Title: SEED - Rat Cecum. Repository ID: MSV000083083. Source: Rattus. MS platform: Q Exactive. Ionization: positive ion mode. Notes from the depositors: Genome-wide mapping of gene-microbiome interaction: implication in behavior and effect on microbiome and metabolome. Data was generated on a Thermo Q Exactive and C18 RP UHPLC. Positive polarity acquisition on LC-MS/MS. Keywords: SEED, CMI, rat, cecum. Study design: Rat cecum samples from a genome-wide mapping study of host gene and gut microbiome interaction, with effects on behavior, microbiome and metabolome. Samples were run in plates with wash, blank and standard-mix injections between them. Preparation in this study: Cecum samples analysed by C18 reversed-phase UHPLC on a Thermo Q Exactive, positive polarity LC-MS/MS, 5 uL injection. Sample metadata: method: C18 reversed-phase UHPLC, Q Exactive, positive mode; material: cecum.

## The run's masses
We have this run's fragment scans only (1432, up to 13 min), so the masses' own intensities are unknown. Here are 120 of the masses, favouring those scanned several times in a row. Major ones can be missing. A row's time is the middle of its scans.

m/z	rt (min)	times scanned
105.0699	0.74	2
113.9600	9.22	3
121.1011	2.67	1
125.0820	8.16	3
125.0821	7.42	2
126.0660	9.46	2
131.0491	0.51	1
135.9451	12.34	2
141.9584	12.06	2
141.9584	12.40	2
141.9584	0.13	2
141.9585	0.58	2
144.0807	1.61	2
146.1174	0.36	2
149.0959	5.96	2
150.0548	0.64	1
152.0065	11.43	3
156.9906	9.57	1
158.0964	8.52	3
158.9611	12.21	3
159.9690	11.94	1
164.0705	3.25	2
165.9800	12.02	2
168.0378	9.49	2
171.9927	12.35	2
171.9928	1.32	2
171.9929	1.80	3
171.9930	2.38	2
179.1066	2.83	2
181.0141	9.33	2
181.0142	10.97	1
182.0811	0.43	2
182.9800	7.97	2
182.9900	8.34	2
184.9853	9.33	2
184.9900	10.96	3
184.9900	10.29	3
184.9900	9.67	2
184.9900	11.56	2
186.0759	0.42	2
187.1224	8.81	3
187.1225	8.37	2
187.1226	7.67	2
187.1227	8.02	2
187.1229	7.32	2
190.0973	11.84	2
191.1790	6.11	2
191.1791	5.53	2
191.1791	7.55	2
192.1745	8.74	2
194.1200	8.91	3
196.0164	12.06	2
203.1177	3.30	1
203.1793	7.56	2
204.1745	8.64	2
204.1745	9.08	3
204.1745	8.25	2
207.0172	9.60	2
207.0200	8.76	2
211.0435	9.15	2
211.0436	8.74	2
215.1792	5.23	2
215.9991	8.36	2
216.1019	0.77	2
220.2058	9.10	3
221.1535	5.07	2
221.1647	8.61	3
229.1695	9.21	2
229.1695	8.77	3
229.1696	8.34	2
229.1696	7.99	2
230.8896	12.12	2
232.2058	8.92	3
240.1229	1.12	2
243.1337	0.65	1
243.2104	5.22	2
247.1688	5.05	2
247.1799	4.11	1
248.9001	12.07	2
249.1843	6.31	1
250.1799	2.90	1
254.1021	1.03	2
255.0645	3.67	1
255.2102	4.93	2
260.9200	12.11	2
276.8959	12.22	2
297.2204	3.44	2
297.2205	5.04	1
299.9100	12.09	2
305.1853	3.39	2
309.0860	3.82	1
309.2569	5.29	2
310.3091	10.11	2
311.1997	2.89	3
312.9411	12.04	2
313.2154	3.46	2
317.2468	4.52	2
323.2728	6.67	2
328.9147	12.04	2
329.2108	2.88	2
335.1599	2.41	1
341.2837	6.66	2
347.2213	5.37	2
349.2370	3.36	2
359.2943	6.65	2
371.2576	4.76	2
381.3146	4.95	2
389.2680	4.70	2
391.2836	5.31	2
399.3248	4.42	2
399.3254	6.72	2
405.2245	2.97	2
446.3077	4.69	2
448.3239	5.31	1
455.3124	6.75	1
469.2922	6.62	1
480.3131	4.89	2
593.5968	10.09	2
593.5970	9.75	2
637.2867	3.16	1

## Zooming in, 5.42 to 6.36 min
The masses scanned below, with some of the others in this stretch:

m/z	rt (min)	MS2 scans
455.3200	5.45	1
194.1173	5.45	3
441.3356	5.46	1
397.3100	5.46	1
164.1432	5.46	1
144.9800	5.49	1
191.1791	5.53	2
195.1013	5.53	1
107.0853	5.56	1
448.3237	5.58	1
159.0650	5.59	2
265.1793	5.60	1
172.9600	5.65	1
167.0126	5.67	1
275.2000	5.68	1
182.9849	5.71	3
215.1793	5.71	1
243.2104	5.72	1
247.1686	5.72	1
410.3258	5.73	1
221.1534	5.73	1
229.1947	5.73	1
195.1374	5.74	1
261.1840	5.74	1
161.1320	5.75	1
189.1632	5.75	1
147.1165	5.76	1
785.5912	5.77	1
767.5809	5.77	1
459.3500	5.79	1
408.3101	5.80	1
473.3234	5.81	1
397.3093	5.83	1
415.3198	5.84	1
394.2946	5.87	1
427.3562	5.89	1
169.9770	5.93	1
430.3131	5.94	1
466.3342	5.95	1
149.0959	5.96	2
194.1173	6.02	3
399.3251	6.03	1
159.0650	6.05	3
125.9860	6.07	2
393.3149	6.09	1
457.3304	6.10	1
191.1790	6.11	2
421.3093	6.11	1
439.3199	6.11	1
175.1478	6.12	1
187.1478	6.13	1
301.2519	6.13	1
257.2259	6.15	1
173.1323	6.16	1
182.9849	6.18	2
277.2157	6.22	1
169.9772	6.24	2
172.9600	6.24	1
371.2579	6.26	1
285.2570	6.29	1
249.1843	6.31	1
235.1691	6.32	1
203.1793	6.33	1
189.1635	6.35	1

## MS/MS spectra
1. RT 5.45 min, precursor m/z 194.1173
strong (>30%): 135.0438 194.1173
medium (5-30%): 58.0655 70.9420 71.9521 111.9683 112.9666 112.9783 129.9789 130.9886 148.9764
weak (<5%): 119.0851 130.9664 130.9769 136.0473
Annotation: C11H16NO2+; most likely C11H16NO2 as [M]+. No structure assigned.

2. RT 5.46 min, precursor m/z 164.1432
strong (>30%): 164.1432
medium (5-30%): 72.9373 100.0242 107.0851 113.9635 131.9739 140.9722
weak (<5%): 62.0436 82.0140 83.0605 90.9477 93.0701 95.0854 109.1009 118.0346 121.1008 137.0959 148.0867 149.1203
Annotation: The ion is C11H18N+. This ion alone may not settle the call.

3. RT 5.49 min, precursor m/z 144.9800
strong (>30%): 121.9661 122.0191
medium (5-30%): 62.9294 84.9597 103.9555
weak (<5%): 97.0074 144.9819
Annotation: Reads as inorganic or metal-containing ion. Estimated probability 0.80.

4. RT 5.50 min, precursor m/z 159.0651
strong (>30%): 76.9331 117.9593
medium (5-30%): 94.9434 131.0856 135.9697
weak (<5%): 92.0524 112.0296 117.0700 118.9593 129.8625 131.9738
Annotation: Reads as inorganic or metal-containing ion. Estimated probability 0.80.

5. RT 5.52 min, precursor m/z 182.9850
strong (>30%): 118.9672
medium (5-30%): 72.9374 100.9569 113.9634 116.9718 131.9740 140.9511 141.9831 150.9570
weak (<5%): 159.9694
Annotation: Reads as inorganic or metal-containing ion. Estimated probability 0.80.

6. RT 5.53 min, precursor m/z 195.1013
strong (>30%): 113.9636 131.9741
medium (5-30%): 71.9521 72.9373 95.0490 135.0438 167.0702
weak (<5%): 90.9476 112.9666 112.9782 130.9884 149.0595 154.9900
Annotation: C11H15O3+; most likely C11H14O3 as [M+H]+. No structure assigned. Some main peaks are unassigned, so the spectrum may be mixed.

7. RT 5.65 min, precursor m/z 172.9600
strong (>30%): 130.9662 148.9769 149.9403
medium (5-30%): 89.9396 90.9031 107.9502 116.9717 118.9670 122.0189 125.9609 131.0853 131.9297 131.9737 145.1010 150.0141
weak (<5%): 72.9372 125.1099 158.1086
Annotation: Reads as inorganic or metal-containing ion. Estimated probability 0.80.

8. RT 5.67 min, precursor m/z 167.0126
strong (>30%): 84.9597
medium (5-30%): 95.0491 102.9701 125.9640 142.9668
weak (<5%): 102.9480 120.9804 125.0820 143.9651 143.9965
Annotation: Reads as inorganic or metal-containing ion. Estimated probability 0.80.

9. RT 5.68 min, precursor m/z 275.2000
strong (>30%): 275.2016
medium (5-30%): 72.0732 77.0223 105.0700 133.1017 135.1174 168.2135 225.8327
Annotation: C18H27O2+; most likely C18H26O2 as [M+H]+. No structure assigned. Estimated probability 0.79.
Peak formulas, by exact mass: m/z 275.2016 precursor; m/z 135.1174 C10H15+; m/z 133.1017 C10H13+; m/z 105.0700 C8H9+
Candidates for C18H26O2 [M+H]+, with the chance of each: Cinmethylin, Cc1ccccc1COC1CC2(C(C)C)CCC1(C)O2: 42%; Empenthrin, C#CC(OC(=O)C1C(C=C(C)C)C1(C)C)C(C)=CCC: 16%; C=CC1(C(C)=COC)C(=O)C2CCC1(C)C(=C)C2(C)C: 4%; something else: 38%

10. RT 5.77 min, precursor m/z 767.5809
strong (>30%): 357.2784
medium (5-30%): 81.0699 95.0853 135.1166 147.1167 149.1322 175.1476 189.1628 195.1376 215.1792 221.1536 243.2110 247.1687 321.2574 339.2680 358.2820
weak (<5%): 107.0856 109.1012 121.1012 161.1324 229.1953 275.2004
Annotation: Tentatively CC(CCC(=O)OC1CCC2(C)C(CCC3C2CC(O)C2(C)C(C(C)CCC(=O)O)CCC32)C1)C1CCC2C3CCC4CC(O)CCC4(C)C3CC(O)C12C or a related isomer (C48H78O7, [M+H]+). Estimated probability 0.51. Class: Steroids and steroid derivatives.
Peak formulas, by exact mass: m/z 357.2784 C24H37O2+; m/z 339.2680 C24H35O+; m/z 321.2574 C24H33+; m/z 275.2004 C18H27O2+; m/z 247.1687 C16H23O2+; m/z 243.2110 C18H27+; m/z 229.1953 C17H25+; m/z 221.1536 C14H21O2+; m/z 215.1792 C16H23+; m/z 195.1376 C12H19O2+; m/z 189.1628 C14H21+; m/z 175.1476 C13H19+; m/z 161.1324 C12H17+; m/z 149.1322 C11H17+; m/z 147.1167 C11H15+; m/z 135.1166 C10H15+; m/z 121.1012 C9H13+; m/z 109.1012 C8H13+; m/z 107.0856 C8H11+; m/z 95.0853 C7H11+; m/z 81.0699 C6H9+

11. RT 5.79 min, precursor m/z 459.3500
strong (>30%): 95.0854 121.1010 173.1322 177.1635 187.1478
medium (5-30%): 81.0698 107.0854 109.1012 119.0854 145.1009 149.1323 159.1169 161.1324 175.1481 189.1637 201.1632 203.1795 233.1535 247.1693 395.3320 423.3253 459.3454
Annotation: Tentative formulas, best first: C26H51O4S+, score 0.53. Top candidate: [M+H]+ of C26H50O4S. Under C26H51O4S+: fragments: 247.1693 C16H23O2+, 233.1535 C15H21O2+, 203.1795 C15H23+, 201.1632 C15H21+, 189.1637 C14H21+, 187.1478 C14H19+, 177.1635 C13H21+, 175.1481 C13H19+, 173.1322 C13H17+, 161.1324 C12H17+, 159.1169 C12H15+, 149.1323 C11H17+, 145.1009 C11H13+, 121.1010 C9H13+, 119.0854 C9H11+, 109.1012 C8H13+, 107.0854 C8H11+, 95.0854 C7H11+, 81.0698 C6H9+. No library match.

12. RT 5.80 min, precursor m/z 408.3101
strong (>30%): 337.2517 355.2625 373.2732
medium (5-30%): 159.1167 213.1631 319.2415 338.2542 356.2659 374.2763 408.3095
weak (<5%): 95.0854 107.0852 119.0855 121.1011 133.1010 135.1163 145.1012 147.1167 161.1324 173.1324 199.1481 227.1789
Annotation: Tentatively 7alpha-hydroxy-3-oxo-5beta-cholan-24-oate, CC(CCC(=O)O)C1CCC2C3C(O)CC4CC(=O)CCC4(C)C3CCC12C or a related isomer (C24H38O4, [M+NH4]+). Estimated probability 0.68. Class: Steroids and steroid derivatives.
Peak formulas, by exact mass: m/z 408.3095 precursor; m/z 373.2732 C24H37O3+; m/z 355.2625 C24H35O2+; m/z 337.2517 C24H33O+; m/z 319.2415 C24H31+; m/z 213.1631 C16H21+; m/z 161.1324 C12H17+; m/z 159.1167 C12H15+; m/z 147.1167 C11H15+; m/z 133.1010 C10H13+; m/z 121.1011 C9H13+; m/z 107.0852 C8H11+; m/z 95.0854 C7H11+

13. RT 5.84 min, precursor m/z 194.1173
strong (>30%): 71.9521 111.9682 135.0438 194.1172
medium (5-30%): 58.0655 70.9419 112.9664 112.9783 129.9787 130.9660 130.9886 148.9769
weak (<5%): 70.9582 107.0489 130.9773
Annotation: C11H16NO2+; most likely C11H16NO2 as [M]+. No structure assigned.

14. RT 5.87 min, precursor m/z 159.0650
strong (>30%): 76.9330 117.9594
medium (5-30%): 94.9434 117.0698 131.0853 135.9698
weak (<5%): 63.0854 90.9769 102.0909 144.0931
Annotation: Reads as inorganic or metal-containing ion. Estimated probability 0.80.

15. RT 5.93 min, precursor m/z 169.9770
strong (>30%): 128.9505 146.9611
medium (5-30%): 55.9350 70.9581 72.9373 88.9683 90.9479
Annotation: Reads as inorganic or metal-containing ion. Estimated probability 0.80.

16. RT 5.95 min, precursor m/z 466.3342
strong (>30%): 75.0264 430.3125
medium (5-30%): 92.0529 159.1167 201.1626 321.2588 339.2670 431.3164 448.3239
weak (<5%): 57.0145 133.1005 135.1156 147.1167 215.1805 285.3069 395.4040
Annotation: Tentatively CSCCNC(=O)CCC(C)C1CCC2C3CCC4CC(O)CCC4(C)C3CC(O)C12C or a related isomer (C27H47NO3S, [M+H]+). Estimated probability 0.52.
Peak formulas, by exact mass: m/z 448.3239 C27H46NO2S+; m/z 430.3125 C27H44NOS+; m/z 339.2670 C24H35O+; m/z 201.1626 C15H21+; m/z 159.1167 C12H15+; m/z 147.1167 C11H15+; m/z 133.1005 C10H13+; m/z 92.0529 C3H10NS+; m/z 75.0264 C3H7S+
Candidates for C27H47NO3S [M+H]+, with the chance of each: CSCCNC(=O)CCC(C)C1CCC2C3CCC4CC(O)CCC4(C)C3CC(O)C12C: 40%; CSCCNC(=O)CCC(C)C1CCC2C3C(O)CC4CC(O)CCC4(C)C3CCC12C: 19%; something else: 41%

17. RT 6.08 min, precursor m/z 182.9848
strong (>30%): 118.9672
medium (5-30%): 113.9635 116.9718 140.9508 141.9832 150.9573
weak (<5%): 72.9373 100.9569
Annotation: Reads as inorganic or metal-containing ion. Estimated probability 0.80.

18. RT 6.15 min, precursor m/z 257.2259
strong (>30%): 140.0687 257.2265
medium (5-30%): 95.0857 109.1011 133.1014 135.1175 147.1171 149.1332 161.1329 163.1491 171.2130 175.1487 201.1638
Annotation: The ion is C19H29+. Estimated probability 1.00.
Peak formulas, by exact mass: m/z 257.2265 precursor; m/z 201.1638 C15H21+; m/z 175.1487 C13H19+; m/z 161.1329 C12H17+; m/z 149.1332 C11H17+; m/z 147.1171 C11H15+; m/z 135.1175 C10H15+; m/z 133.1014 C10H13+; m/z 109.1011 C8H13+; m/z 95.0857 C7H11+

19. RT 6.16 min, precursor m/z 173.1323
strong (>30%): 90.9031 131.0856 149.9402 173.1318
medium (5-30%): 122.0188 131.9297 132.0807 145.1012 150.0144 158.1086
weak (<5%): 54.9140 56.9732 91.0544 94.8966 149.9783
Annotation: The ion is C13H17+. This scan alone may not settle the call.

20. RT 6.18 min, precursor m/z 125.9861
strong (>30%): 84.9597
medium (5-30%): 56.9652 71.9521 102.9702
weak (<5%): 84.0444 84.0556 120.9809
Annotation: Probably not a sample metabolite as such: calcium adduct ion, CaC3H4NO2+. Estimated probability 0.65.

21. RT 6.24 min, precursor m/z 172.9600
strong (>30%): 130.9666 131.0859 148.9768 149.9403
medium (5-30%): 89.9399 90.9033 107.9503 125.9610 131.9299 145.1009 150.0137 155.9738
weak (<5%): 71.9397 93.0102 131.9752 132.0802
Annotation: Reads as inorganic or metal-containing ion. Estimated probability 0.80.

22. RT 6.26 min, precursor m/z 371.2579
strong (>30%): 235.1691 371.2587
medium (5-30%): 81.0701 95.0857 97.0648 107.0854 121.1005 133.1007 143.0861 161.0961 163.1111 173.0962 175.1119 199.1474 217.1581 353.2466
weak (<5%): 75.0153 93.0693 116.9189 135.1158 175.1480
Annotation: Likely 3-oxochola-4,6-dien-24-oate, CC(CCC(=O)O)C1CCC2C3C=CC4=CC(=O)CCC4(C)C3CCC12C (C24H34O3, [M+H]+). Estimated probability 0.82. Class: Steroids and steroid derivatives.
Peak formulas, by exact mass: m/z 371.2587 precursor; m/z 353.2466 C24H33O2+; m/z 235.1691 C15H23O2+; m/z 217.1581 C15H21O+; m/z 199.1474 C15H19+; m/z 175.1480 C13H19+; m/z 175.1119 C12H15O+; m/z 173.0962 C12H13O+; m/z 163.1111 C11H15O+; m/z 161.0961 C11H13O+; m/z 143.0861 C11H11+; m/z 135.1158 C10H15+; m/z 133.1007 C10H13+; m/z 121.1005 C9H13+; m/z 107.0854 C8H11+; m/z 97.0648 C6H9O+; m/z 95.0857 C7H11+; m/z 93.0693 C7H9+; m/z 81.0701 C6H9+
Candidates for C24H34O3 [M+H]+, with the chance of each: 3-oxochola-4,6-dien-24-oate, CC(CCC(=O)O)C1CCC2C3C=CC4=CC(=O)CCC4(C)C3CCC12C: 82%; something else: 18%

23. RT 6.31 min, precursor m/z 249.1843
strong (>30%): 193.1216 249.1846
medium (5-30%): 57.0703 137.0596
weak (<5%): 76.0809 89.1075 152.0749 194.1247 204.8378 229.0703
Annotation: Likely 3',5'-Bis(tert-butyl)-4'-hydroxyacetophenone, CC(=O)c1cc(C(C)(C)C)c(O)c(C(C)(C)C)c1 (C16H24O2, [M+H]+). Estimated probability 0.75.
Peak formulas, by exact mass: m/z 249.1846 precursor; m/z 193.1216 C12H17O2+; m/z 137.0596 C8H9O2+; m/z 57.0703 C4H9+
Candidates for C16H24O2 [M+H]+, with the chance of each: 3',5'-Bis(tert-butyl)-4'-hydroxyacetophenone, CC(=O)c1cc(C(C)(C)C)c(O)c(C(C)(C)C)c1: 75%; 1-(3,5-ditert-butyl-2-hydroxyphenyl)ethanone, CC(=O)c1cc(C(C)(C)C)cc(C(C)(C)C)c1O: 3%; 7-tert-butyl-2,2,8-trimethyl-3,4-dihydrochromen-6-ol, Cc1c2c(cc(O)c1C(C)(C)C)CCC(C)(C)O2: 3%; something else: 19%

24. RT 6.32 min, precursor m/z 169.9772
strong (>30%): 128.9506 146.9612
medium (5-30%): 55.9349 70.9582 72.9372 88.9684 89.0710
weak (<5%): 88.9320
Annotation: Reads as inorganic or metal-containing ion. Estimated probability 0.80.

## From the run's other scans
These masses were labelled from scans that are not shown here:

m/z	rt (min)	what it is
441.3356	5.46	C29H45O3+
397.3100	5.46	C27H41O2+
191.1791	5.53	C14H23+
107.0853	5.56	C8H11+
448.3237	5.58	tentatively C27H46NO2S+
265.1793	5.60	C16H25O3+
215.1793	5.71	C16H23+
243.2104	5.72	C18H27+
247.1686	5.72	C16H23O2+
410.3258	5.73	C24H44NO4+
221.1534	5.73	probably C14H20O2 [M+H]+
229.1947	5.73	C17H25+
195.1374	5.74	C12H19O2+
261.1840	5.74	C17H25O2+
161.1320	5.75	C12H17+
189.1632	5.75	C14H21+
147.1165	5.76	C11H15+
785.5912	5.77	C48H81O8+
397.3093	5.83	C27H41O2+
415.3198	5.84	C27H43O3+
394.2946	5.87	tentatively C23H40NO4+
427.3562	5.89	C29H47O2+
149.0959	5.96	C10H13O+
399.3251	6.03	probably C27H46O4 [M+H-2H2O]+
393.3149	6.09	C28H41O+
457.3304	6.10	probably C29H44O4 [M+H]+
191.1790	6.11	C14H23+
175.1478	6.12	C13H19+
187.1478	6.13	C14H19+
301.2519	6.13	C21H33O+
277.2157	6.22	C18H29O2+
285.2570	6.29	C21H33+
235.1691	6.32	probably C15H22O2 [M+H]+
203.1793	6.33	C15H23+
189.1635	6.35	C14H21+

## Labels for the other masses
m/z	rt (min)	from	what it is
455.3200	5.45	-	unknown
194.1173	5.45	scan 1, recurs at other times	probably C11H16NO2 [M]+ (perhaps background, or a peak's tail)
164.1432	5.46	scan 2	probably C11H18N+
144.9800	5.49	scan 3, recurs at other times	probably an inorganic or metal-containing ion (perhaps background, or a peak's tail)
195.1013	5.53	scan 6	probably C11H14O3 [M+H]+ (the spectrum may be mixed)
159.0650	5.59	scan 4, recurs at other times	probably an inorganic or metal-containing ion (perhaps background, or a peak's tail)
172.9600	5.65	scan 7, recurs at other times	probably an inorganic or metal-containing ion (perhaps background, or a peak's tail)
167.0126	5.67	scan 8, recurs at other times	probably an inorganic or metal-containing ion (perhaps background, or a peak's tail)
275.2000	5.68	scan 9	probably C18H26O2 [M+H]+
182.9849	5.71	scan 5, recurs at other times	probably an inorganic or metal-containing ion (perhaps background, or a peak's tail)
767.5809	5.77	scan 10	tentatively CC(CCC(=O)OC1CCC2(C)C(CCC3C2CC(O)C2(C)C(C(C)CCC(=O)O)CCC32)C1)C1CCC2C3CCC4CC(O)CCC4(C)C3CC(O)C12C or an isomer, C48H78O7 [M+H]+
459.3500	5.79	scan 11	unknown
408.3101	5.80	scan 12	tentatively 7alpha-hydroxy-3-oxo-5beta-cholan-24-oate or an isomer, C24H38O4 [M+NH4]+
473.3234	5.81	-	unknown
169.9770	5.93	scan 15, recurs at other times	probably an inorganic or metal-containing ion (perhaps background, or a peak's tail)
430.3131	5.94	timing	probably [M+H-2H2O]+ of the molecule that gives 466.3342 (C27H47NO3S)
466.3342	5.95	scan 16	tentatively CSCCNC(=O)CCC(C)C1CCC2C3CCC4CC(O)CCC4(C)C3CC(O)C12C or an isomer, C27H47NO3S [M+H]+
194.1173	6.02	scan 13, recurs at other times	probably C11H16NO2 [M]+ (perhaps background, or a peak's tail)
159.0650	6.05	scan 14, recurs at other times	probably an inorganic or metal-containing ion (perhaps background, or a peak's tail)
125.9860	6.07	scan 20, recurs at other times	probably a calcium adduct ion (perhaps background, or a peak's tail)
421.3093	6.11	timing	probably [M+H-2H2O]+ of the molecule that gives 457.3304 (C29H44O4)
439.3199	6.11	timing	probably [M+H-H2O]+ of the molecule that gives 457.3304 (C29H44O4)
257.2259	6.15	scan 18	C19H29+
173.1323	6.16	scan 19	probably C13H17+
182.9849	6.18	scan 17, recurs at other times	probably an inorganic or metal-containing ion (perhaps background, or a peak's tail)
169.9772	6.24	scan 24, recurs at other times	probably an inorganic or metal-containing ion (perhaps background, or a peak's tail)
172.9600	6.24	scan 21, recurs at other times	probably an inorganic or metal-containing ion (perhaps background, or a peak's tail)
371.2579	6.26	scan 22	likely 3-oxochola-4,6-dien-24-oate, C24H34O3 [M+H]+
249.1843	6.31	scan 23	likely 3',5'-Bis(tert-butyl)-4'-hydroxyacetophenone, C16H24O2 [M+H]+, usually a lab contaminant

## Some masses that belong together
- At 5.95 min, 2 masses probably come from one molecule, tentatively CSCCNC(=O)CCC(C)C1CCC2C3CCC4CC(O)CCC4(C)C3CC(O)C12C or an isomer (C27H47NO3S): 466.3342 [M+H]+ and 430.3131 [M+H-2H2O]+.
- At 6.10 min, 3 masses probably come from one molecule, C29H44O4: 457.3304 [M+H]+, 439.3199 [M+H-H2O]+ and 421.3093 [M+H-2H2O]+.